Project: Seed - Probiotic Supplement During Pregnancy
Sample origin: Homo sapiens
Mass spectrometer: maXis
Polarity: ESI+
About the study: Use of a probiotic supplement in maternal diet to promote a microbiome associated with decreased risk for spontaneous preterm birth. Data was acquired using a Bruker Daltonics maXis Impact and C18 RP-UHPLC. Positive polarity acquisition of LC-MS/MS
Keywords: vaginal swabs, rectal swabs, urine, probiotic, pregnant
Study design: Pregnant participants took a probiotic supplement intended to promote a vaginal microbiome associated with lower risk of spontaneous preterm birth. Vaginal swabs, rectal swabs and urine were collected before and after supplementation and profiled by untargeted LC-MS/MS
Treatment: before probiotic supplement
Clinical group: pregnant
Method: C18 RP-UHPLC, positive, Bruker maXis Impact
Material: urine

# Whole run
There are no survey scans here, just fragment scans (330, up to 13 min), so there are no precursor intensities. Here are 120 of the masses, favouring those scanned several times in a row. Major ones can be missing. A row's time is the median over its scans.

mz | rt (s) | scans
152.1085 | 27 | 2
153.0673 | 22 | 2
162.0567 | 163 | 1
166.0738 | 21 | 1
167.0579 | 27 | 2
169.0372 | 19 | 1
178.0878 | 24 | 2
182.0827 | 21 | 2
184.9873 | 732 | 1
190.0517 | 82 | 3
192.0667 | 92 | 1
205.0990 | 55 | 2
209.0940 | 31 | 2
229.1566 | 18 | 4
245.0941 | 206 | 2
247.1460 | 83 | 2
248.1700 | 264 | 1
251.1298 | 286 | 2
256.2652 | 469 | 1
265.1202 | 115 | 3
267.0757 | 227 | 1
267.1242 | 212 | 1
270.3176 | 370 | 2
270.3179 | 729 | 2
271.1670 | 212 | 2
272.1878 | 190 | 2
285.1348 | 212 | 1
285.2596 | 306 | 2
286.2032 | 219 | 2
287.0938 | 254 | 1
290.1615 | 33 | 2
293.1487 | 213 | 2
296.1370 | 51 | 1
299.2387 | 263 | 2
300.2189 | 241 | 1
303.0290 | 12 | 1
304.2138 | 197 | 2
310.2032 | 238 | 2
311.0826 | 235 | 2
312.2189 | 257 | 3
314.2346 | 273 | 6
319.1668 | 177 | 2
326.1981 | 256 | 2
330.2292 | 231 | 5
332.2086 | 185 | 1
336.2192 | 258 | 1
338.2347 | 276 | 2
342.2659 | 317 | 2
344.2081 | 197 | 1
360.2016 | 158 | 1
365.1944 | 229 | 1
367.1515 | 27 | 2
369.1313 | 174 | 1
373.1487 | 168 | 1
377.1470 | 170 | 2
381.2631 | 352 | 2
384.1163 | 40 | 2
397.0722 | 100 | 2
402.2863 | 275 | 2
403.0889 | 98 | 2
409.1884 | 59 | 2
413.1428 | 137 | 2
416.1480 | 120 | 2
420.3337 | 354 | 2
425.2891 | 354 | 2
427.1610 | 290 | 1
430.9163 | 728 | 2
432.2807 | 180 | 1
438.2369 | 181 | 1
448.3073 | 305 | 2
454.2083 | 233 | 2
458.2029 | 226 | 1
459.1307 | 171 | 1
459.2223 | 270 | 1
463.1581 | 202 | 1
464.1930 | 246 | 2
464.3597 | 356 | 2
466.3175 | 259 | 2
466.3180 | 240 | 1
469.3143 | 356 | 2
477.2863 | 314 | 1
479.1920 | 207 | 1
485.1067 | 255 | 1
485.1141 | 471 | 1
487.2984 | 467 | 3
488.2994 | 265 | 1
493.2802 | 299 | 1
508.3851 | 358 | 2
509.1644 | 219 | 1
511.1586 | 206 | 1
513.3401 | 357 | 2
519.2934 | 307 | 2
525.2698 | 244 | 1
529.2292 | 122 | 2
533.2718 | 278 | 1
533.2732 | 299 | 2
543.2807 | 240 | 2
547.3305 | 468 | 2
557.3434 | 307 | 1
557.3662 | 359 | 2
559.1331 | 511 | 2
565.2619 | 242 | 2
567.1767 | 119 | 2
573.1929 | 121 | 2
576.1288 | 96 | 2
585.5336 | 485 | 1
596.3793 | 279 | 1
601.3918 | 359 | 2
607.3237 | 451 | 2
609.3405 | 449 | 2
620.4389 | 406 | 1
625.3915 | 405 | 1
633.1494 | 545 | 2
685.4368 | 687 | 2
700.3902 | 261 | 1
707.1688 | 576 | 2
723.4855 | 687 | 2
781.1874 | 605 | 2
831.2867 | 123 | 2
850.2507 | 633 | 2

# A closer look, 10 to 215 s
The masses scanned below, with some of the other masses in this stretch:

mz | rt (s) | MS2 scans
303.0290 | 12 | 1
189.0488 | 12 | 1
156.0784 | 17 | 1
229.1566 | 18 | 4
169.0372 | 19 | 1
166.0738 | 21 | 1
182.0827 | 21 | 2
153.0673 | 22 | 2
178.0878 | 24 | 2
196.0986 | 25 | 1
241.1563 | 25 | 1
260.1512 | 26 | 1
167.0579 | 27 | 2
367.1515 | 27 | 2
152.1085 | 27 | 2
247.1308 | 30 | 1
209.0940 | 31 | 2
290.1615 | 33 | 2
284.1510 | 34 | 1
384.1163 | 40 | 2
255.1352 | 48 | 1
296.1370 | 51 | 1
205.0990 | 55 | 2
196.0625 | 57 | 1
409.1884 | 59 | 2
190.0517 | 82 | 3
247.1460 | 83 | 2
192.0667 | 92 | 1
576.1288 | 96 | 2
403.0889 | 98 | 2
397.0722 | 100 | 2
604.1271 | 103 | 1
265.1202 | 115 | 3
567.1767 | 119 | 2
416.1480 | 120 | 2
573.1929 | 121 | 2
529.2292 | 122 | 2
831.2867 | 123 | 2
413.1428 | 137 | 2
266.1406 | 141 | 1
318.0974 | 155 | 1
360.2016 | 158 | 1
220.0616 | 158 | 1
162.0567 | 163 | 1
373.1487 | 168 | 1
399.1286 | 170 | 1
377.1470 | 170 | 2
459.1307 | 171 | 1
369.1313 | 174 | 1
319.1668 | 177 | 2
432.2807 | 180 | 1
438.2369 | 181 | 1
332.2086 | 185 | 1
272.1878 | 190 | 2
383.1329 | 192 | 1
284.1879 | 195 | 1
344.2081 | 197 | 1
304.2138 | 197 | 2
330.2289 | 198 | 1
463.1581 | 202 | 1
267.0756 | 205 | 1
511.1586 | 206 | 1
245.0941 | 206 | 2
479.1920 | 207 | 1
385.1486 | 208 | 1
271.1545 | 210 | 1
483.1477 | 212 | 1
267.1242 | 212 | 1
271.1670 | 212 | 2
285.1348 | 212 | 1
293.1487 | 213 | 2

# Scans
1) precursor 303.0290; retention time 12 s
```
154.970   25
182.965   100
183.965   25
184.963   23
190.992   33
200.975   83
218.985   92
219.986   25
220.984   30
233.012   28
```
Reads as inorganic or metal-containing ion.

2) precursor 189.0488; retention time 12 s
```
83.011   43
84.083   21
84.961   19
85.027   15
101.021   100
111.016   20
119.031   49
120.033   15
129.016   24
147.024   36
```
Formula: undetermined. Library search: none.

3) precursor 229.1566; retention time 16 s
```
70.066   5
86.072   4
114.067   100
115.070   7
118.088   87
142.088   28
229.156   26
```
Likely formula C11H20N2O3 ([M+H]+, ion C11H21N2O3+). This scan alone may not settle the call.
Assigned peaks:
  229.156: precursor
  142.088: C7H12NO2+
  118.088: C5H12NO2+
  70.066: C4H8N+

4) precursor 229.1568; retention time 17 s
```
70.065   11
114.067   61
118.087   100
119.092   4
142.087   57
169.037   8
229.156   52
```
[M]+ of C11H21N2O3; best candidate, uncertain: Tmap, CC(C(=O)N1CCCC1C(=O)[O-])[N+](C)(C)C. This scan alone may not settle the call.
Assigned peaks:
  229.156: precursor
  142.087: C7H12NO2+
  118.087: C5H12NO2+
  70.065: C4H8N+
Structure candidates, most likely first:
  0.59 Tmap, CC(C(=O)N1CCCC1C(=O)[O-])[N+](C)(C)C as [M]+
  0.03 C[N+](C)(C)CCC(=O)N1CCCC1C(=O)O as [M]+ (in silico)
  0.38 none of these

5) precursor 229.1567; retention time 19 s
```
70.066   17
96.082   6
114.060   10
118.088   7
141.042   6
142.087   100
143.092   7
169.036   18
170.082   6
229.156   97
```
[M]+ of C11H21N2O3; best candidate, uncertain: Tmap, CC(C(=O)N1CCCC1C(=O)[O-])[N+](C)(C)C.
Assigned peaks:
  229.156: precursor
  170.082: C8H12NO3+
  142.087: C7H12NO2+
  118.088: C5H12NO2+
  96.082: C6H10N+
  70.066: C4H8N+
Structure candidates, most likely first:
  0.64 Tmap, CC(C(=O)N1CCCC1C(=O)[O-])[N+](C)(C)C as [M]+
  0.03 C[N+](C)(C)CCC(=O)N1CCCC1C(=O)O as [M]+ (in silico)
  0.33 none of these

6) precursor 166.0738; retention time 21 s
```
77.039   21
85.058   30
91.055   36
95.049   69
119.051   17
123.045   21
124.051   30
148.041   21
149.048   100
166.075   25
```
Likely formula C6H7N5O ([M+H]+, ion C6H8N5O+).

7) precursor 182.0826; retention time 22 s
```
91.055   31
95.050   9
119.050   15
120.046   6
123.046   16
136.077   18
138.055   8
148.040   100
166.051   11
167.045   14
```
Likely Tyrosine, NC(Cc1ccc(O)cc1)C(=O)O (C9H11NO3, [M+H]+).
Assigned peaks:
  166.051: C8H8NO3+
  148.040: C8H6NO2+
  138.055: C7H8NO2+
  136.077: C8H10NO+ tyrosine immonium
  123.046: C7H7O2+
  120.046: C7H6NO+
  119.050: C8H7O+
  95.050: C6H7O+
  91.055: C7H7+ benzyl/tropylium
Structure candidates for C9H11NO3 [M+H]+, most likely first:
  0.72 Tyrosine, NC(Cc1ccc(O)cc1)C(=O)O
  0.28 none of these

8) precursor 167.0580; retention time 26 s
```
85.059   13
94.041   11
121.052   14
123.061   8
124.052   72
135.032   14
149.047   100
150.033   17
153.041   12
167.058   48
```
Likely formula C6H6N4O2 ([M+H]+, ion C6H7N4O2+). This scan alone may not settle the call.
Assigned peaks:
  167.058: precursor
  153.041: C5H5N4O2+
  149.047: C6H5N4O+
  135.032: C5H3N4O+
  124.052: C5H6N3O+
  121.052: C5H5N4+
  94.041: C4H4N3+
Structure candidates for C6H6N4O2 [M+H]+, most likely first:
  0.17 2-methoxy-1,7-dihydropurin-6-one, COc1nc2nc[nH]c2c(=O)[nH]1
  0.04 3-Methylxanthine, Cn1c(=O)[nH]c(=O)c2[nH]cnc21
  0.79 none of these

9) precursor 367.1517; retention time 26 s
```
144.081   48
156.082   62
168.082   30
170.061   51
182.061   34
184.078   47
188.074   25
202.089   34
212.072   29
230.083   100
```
[M+H]+ of C17H22N2O7; a weak lead is Tryptophan 2-C-mannoside, NC(Cc1c(C2OC(CO)C(O)C(O)C2O)[nH]c2ccccc12)C(=O)O or something close to it.
Assigned peaks:
  230.083: C13H12NO3+
  202.089: C12H12NO2+
  188.074: C11H10NO2+
  184.078: C12H10NO+
  182.061: C12H8NO+
  170.061: C11H8NO+
  168.082: C12H10N+
  156.082: C11H10N+
  144.081: C10H10N+
Structure candidates for C17H22N2O7 [M+H]+, most likely first:
  0.46 Tryptophan 2-C-mannoside, NC(Cc1c(C2OC(CO)C(O)C(O)C2O)[nH]c2ccccc12)C(=O)O
  0.08 O=C(O)C1Cc2c([nH]c3ccccc23)C(C(O)C(O)C(O)C(O)CO)N1
  0.08 1-beta-D-Glucopyranosyl-L-tryptophan, NC(Cc1cn(C2OC(CO)C(O)C(O)C2O)c2ccccc12)C(=O)O
  0.38 none of these

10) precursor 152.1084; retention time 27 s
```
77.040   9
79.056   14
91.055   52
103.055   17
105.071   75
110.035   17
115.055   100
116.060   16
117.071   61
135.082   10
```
Composition C9H14NO+; not identified further.
Assigned peaks:
  135.082: C9H11O+
  117.071: C9H9+
  105.071: C8H9+
  103.055: C8H7+
  91.055: C7H7+
  79.056: C6H7+
  77.040: C6H5+

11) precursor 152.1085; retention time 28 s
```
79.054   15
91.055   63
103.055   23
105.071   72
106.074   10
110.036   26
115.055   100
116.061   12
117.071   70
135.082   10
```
Composition C9H14NO+; not identified further.
Assigned peaks:
  135.082: C9H11O+
  117.071: C9H9+
  105.071: C8H9+
  103.055: C8H7+
  91.055: C7H7+
  79.054: C6H7+

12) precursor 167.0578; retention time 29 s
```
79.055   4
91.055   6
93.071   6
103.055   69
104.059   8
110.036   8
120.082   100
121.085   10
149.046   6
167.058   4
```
Composition C6H7N4O2+; not identified further. Much of the strong signal is not assigned to this ion.

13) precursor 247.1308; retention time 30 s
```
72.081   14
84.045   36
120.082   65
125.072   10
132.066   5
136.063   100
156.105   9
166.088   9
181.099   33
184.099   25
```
Likely formula C10H18N2O5 ([M+H]+, ion C10H19N2O5+).
Assigned peaks:
  184.099: C9H14NO3+
  181.099: C9H13N2O2+
  166.088: C9H12NO2+
  156.105: C8H14NO2+
  136.063: C4H10NO4+
  132.066: C5H10NO3+
  125.072: C6H9N2O+
  120.082: C8H10N+
  84.045: C4H6NO+
  72.081: C4H10N+
Structure candidates for C10H18N2O5 [M+H]+, most likely first:
  0.27 gamma-glutamylvaline, CC(C)C(NC(=O)CCC(N)C(=O)O)C(=O)O
  0.07 2-amino-5-[[(1S)-1-carboxybutyl]amino]-5-oxopentanoic acid, CCCC(NC(=O)CCC(N)C(=O)O)C(=O)O
  0.66 none of these

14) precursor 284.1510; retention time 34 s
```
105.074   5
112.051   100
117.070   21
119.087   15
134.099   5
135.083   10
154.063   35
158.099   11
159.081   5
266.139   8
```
Composition C14H22NO5+; not identified further. This scan alone may not settle the call.

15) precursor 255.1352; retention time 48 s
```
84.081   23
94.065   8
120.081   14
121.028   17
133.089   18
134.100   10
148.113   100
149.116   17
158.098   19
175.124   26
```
Likely formula C12H18N2O4 ([M+H]+, ion C12H19N2O4+).
Assigned peaks:
  175.124: C11H15N2+
  158.098: C11H12N+
  148.113: C10H14N+
  134.100: C9H12N+
  133.089: C6H13O3+
  121.028: C7H5O2+
  120.081: C8H10N+
  94.065: C6H8N+
  84.081: C5H10N+

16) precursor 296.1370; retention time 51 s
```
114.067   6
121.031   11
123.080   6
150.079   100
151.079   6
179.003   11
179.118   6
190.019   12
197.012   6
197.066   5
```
Likely formula C12H17N5O4 ([M+H]+, ion C12H18N5O4+).
Assigned peaks:
  150.079: C6H8N5+
  121.031: C7H5O2+
  114.067: C4H8N3O+
Structure candidates for C12H17N5O4 [M+H]+, most likely first:
  0.19 N(6),2'-O-dimethyladenosine, CNc1ncnc2c1ncn2C1OC(CO)C(O)C1OC
  0.05 CNc1ncnc2c1ncn2C1OC(CO)C(O)C1(C)O
  0.03 CNc1ncnc2c1ncn2C1OC(CO)C(OC)C1O
  0.73 none of these

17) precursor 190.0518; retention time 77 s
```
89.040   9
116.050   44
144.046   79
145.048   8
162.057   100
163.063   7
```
Likely Kynurenic acid, O=C(O)c1cc(=O)c2ccccc2[nH]1 (C10H7NO3, [M+H]+).
Assigned peaks:
  162.057: C9H8NO2+
  144.046: C9H6NO+
  116.050: C8H6N+
  89.040: C7H5+
Structure candidates for C10H7NO3 [M+H]+, most likely first:
  0.78 Kynurenic acid, O=C(O)c1cc(=O)c2ccccc2[nH]1
  0.05 8-hydroxy-2-quinolinecarboxylic acid, O=C(O)c1ccc2cccc(O)c2n1
  0.17 none of these

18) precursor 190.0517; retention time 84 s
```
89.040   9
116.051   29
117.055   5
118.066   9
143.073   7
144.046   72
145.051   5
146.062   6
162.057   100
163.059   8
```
Likely Kynurenic acid, O=C(O)c1cc(=O)c2ccccc2[nH]1 (C10H7NO3, [M+H]+). Likely class: Quinolines and derivatives.
Assigned peaks:
  162.057: C9H8NO2+
  146.062: C9H8NO+
  144.046: C9H6NO+
  118.066: C8H8N+
  116.051: C8H6N+
  89.040: C7H5+
Structure candidates for C10H7NO3 [M+H]+, most likely first:
  0.77 Kynurenic acid, O=C(O)c1cc(=O)c2ccccc2[nH]1
  0.05 8-hydroxy-2-quinolinecarboxylic acid, O=C(O)c1ccc2cccc(O)c2n1
  0.18 none of these

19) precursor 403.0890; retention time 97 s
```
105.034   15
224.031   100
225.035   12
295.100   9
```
Formula candidates: C21H15N4O3S+, score 0.09. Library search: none.

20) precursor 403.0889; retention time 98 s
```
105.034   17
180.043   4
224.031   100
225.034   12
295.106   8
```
Formula candidates: C15H20N2O9P+, score 0.10. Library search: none.

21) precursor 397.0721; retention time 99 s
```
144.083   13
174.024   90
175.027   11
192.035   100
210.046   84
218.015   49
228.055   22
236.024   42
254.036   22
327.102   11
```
Formula candidates: C16H17N2O8S+, score 0.24. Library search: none.

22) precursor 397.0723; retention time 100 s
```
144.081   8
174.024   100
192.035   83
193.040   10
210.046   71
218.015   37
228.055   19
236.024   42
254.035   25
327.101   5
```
Formula candidates: C16H17N2O8S+, score 0.19. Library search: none.

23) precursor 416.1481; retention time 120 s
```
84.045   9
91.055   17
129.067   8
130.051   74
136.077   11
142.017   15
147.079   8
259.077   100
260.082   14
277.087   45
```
Formula candidates: C20H22N3O7+, score 0.25. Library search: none.

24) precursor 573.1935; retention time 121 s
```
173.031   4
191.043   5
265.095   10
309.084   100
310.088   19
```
Formula candidates: C24H33N2O14+, score 0.10. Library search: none.

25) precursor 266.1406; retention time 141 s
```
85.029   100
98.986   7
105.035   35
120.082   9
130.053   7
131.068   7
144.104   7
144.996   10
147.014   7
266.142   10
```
Composition C14H20NO4+; not identified further. This scan alone may not settle the call.
Assigned peaks:
  266.142: precursor
  144.104: C7H14NO2+
  120.082: C8H10N+
  105.035: C7H5O+
  85.029: C4H5O2+

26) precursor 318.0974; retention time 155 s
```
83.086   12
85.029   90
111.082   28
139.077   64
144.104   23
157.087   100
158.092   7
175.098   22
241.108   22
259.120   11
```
Small ions: 83.086 C6H11+. Formula: undetermined. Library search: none.

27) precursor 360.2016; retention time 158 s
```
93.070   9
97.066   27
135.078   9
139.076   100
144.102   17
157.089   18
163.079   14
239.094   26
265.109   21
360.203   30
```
Likely formula C17H29NO7 ([M+H]+, ion C17H30NO7+).
Assigned peaks:
  360.203: precursor
  265.109: C14H17O5+
  163.079: C10H11O2+
  157.089: C8H13O3+
  144.102: C7H14NO2+
  139.076: C8H11O2+
  97.066: C6H9O+
  93.070: C7H9+

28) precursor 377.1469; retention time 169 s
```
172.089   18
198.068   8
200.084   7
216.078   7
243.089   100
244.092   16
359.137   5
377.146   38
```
Neutral formula C17H20N4O6 ([M+H]+); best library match Riboflavin, SMILES C(C(O)C(O)C(O)CO)n1c2nc(=O)[nH]c(=O)c-2nc2cc(C)c(C)cc21.
Assigned peaks:
  377.146: precursor
  359.137: C17H19N4O5+
  200.084: C11H10N3O+
  198.068: C11H8N3O+
  172.089: C10H10N3+

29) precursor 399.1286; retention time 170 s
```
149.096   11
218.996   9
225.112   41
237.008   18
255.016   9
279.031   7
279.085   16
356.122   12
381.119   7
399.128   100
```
Elutes with scan 28, and the two masses fit one molecule, C17H20N4O6, as [M+H]+ there and [M+Na]+ here. The ion is then C17H20N4NaO6+.
Assigned peaks:
  399.128: precursor
  381.119: C17H18N4NaO5+
  356.122: C16H19N3NaO5+
  279.031: C14H8NaO5+

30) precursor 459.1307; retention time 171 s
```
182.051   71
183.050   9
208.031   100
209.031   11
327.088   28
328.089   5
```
Likely CSc1nc(NC(=O)NC(C(=O)O)C(C)O)c2ncn(C3OC(CO)C(O)C3O)c2n1 (C16H22N6O8S, [M+H]+). Likely class: Purine nucleosides.
Structure candidates for C16H22N6O8S [M+H]+, most likely first:
  0.74 CSc1nc(NC(=O)NC(C(=O)O)C(C)O)c2ncn(C3OC(CO)C(O)C3O)c2n1
  0.26 none of these

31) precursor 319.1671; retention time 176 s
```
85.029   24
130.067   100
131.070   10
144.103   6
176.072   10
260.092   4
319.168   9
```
[M+H]+ of C17H22N2O4; best candidate, uncertain: C[N+](C)(C)CC(CC(=O)[O-])OC(=O)Cc1c[nH]c2ccccc12.
Assigned peaks:
  319.168: precursor
  260.092: C14H14NO4+
  176.072: C10H10NO2+
  144.103: C7H14NO2+
  130.067: C9H8N+
  85.029: C4H5O2+
Structure candidates for C17H22N2O4 [M+H]+, most likely first:
  0.64 C[N+](C)(C)CC(CC(=O)[O-])OC(=O)Cc1c[nH]c2ccccc12
  0.36 none of these

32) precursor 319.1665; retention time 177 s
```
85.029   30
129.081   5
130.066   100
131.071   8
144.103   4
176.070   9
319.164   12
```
[M+H]+ of C17H22N2O4; best candidate, uncertain: C[N+](C)(C)CC(CC(=O)[O-])OC(=O)Cc1c[nH]c2ccccc12.
Assigned peaks:
  319.164: precursor
  144.103: C7H14NO2+
  130.066: C9H8N+
  85.029: C4H5O2+
Structure candidates for C17H22N2O4 [M+H]+, most likely first:
  0.64 C[N+](C)(C)CC(CC(=O)[O-])OC(=O)Cc1c[nH]c2ccccc12
  0.36 none of these

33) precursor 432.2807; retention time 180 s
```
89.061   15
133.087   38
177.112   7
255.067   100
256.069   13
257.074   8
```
Composition C18H42NO10+; not identified further. Much of the strong signal is not assigned to this ion.

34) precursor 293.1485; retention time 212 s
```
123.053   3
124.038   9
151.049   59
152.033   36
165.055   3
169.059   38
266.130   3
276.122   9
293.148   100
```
Tentatively the lipid FA 8:1 amide of glutamine (C13H22N2O4, [M+Na]+).
Assigned peaks:
  293.148: precursor
  276.122: C13H19NNaO4+
  169.059: C5H10N2NaO3+
  152.033: C5H7NNaO3+
  151.049: C5H8N2NaO2+
  124.038: C4H7NNaO2+
  123.053: C4H8N2NaO+

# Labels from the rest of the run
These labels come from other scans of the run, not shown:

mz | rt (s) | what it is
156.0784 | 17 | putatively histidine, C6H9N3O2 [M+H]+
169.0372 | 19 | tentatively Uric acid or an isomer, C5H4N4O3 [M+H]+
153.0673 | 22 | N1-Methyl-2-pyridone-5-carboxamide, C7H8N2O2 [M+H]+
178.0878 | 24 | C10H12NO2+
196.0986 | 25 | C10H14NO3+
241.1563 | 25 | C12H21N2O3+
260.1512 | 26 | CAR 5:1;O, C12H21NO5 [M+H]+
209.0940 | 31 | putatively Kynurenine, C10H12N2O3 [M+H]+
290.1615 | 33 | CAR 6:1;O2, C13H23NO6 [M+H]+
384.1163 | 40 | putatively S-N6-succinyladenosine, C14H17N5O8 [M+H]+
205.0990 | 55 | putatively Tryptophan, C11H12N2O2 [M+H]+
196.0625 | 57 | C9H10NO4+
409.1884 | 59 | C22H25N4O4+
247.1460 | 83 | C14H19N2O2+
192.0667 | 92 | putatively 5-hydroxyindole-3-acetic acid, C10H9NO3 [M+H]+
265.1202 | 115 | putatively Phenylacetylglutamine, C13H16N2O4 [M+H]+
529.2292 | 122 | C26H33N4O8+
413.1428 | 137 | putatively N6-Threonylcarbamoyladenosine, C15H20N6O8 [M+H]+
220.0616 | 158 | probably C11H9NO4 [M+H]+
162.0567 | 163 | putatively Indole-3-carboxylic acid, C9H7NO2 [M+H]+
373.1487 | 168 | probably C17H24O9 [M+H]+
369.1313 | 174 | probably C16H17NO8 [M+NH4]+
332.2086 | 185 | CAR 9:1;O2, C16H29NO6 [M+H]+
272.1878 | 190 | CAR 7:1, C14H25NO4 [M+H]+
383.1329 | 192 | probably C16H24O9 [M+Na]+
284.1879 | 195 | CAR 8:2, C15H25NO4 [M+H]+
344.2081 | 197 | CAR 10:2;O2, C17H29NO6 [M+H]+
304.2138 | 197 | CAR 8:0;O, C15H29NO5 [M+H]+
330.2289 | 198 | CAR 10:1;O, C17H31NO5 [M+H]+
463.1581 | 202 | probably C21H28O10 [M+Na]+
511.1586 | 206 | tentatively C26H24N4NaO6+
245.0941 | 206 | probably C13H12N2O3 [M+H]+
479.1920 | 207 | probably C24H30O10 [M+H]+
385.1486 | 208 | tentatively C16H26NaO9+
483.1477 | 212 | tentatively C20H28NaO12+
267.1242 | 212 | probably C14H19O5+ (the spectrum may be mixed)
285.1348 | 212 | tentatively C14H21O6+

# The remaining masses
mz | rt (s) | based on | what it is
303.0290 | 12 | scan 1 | probably an inorganic or metal-containing ion
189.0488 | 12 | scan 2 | unlabelled
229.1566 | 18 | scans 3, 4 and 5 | tentatively Tmap, C11H21N2O3 [M]+
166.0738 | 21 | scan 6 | probably C6H7N5O [M+H]+
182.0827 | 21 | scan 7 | likely Tyrosine, C9H11NO3 [M+H]+
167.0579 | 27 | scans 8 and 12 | probably C6H6N4O2 [M+H]+
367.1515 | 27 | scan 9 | tentatively Tryptophan 2-C-mannoside or an isomer, C17H22N2O7 [M+H]+
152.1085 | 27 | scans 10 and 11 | C9H14NO+
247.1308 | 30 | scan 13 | probably C10H18N2O5 [M+H]+
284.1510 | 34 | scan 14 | probably C14H22NO5+
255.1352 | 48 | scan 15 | probably C12H18N2O4 [M+H]+
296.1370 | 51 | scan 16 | probably C12H17N5O4 [M+H]+
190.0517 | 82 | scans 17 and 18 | likely Kynurenic acid, C10H7NO3 [M+H]+
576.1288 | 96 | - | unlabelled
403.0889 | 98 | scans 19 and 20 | unlabelled
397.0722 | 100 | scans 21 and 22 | unlabelled
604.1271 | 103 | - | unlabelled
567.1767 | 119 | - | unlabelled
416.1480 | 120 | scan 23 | unlabelled
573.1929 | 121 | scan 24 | unlabelled
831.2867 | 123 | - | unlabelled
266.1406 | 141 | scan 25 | probably C14H20NO4+
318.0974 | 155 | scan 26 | unlabelled
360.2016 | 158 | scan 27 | probably C17H29NO7 [M+H]+
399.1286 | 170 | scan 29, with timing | probably [M+Na]+ of the molecule that gives 377.1470 (putatively Riboflavin)
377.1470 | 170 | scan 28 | putatively Riboflavin, C17H20N4O6 [M+H]+
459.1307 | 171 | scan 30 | likely CSc1nc(NC(=O)NC(C(=O)O)C(C)O)c2ncn(C3OC(CO)C(O)C3O)c2n1, C16H22N6O8S [M+H]+
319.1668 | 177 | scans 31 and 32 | tentatively C[N+](C)(C)CC(CC(=O)[O-])OC(=O)Cc1c[nH]c2ccccc12, C17H22N2O4 [M+H]+
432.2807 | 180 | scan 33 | probably C18H42NO10+ (the spectrum may be mixed)
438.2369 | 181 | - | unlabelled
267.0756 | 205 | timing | probably [M+Na]+ of the molecule that gives 245.0941 (C13H12N2O3)
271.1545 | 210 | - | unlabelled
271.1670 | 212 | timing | probably [M+H]+ of the molecule that gives 293.1487 (tentatively FA 8:1 amide of glutamine)
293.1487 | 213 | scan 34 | tentatively FA 8:1 amide of glutamine, C13H22N2O4 [M+Na]+

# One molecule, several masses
- At 170 s, 2 masses probably come from one molecule, putatively Riboflavin (C17H20N4O6): 377.1470 [M+H]+ and 399.1286 [M+Na]+.
- At 206 s, 2 masses probably come from one molecule, C13H12N2O3: 245.0941 [M+H]+ and 267.0756 [M+Na]+.
- At 213 s, 2 masses probably come from one molecule, tentatively FA 8:1 amide of glutamine (C13H22N2O4): 293.1487 [M+Na]+ and 271.1670 [M+H]+.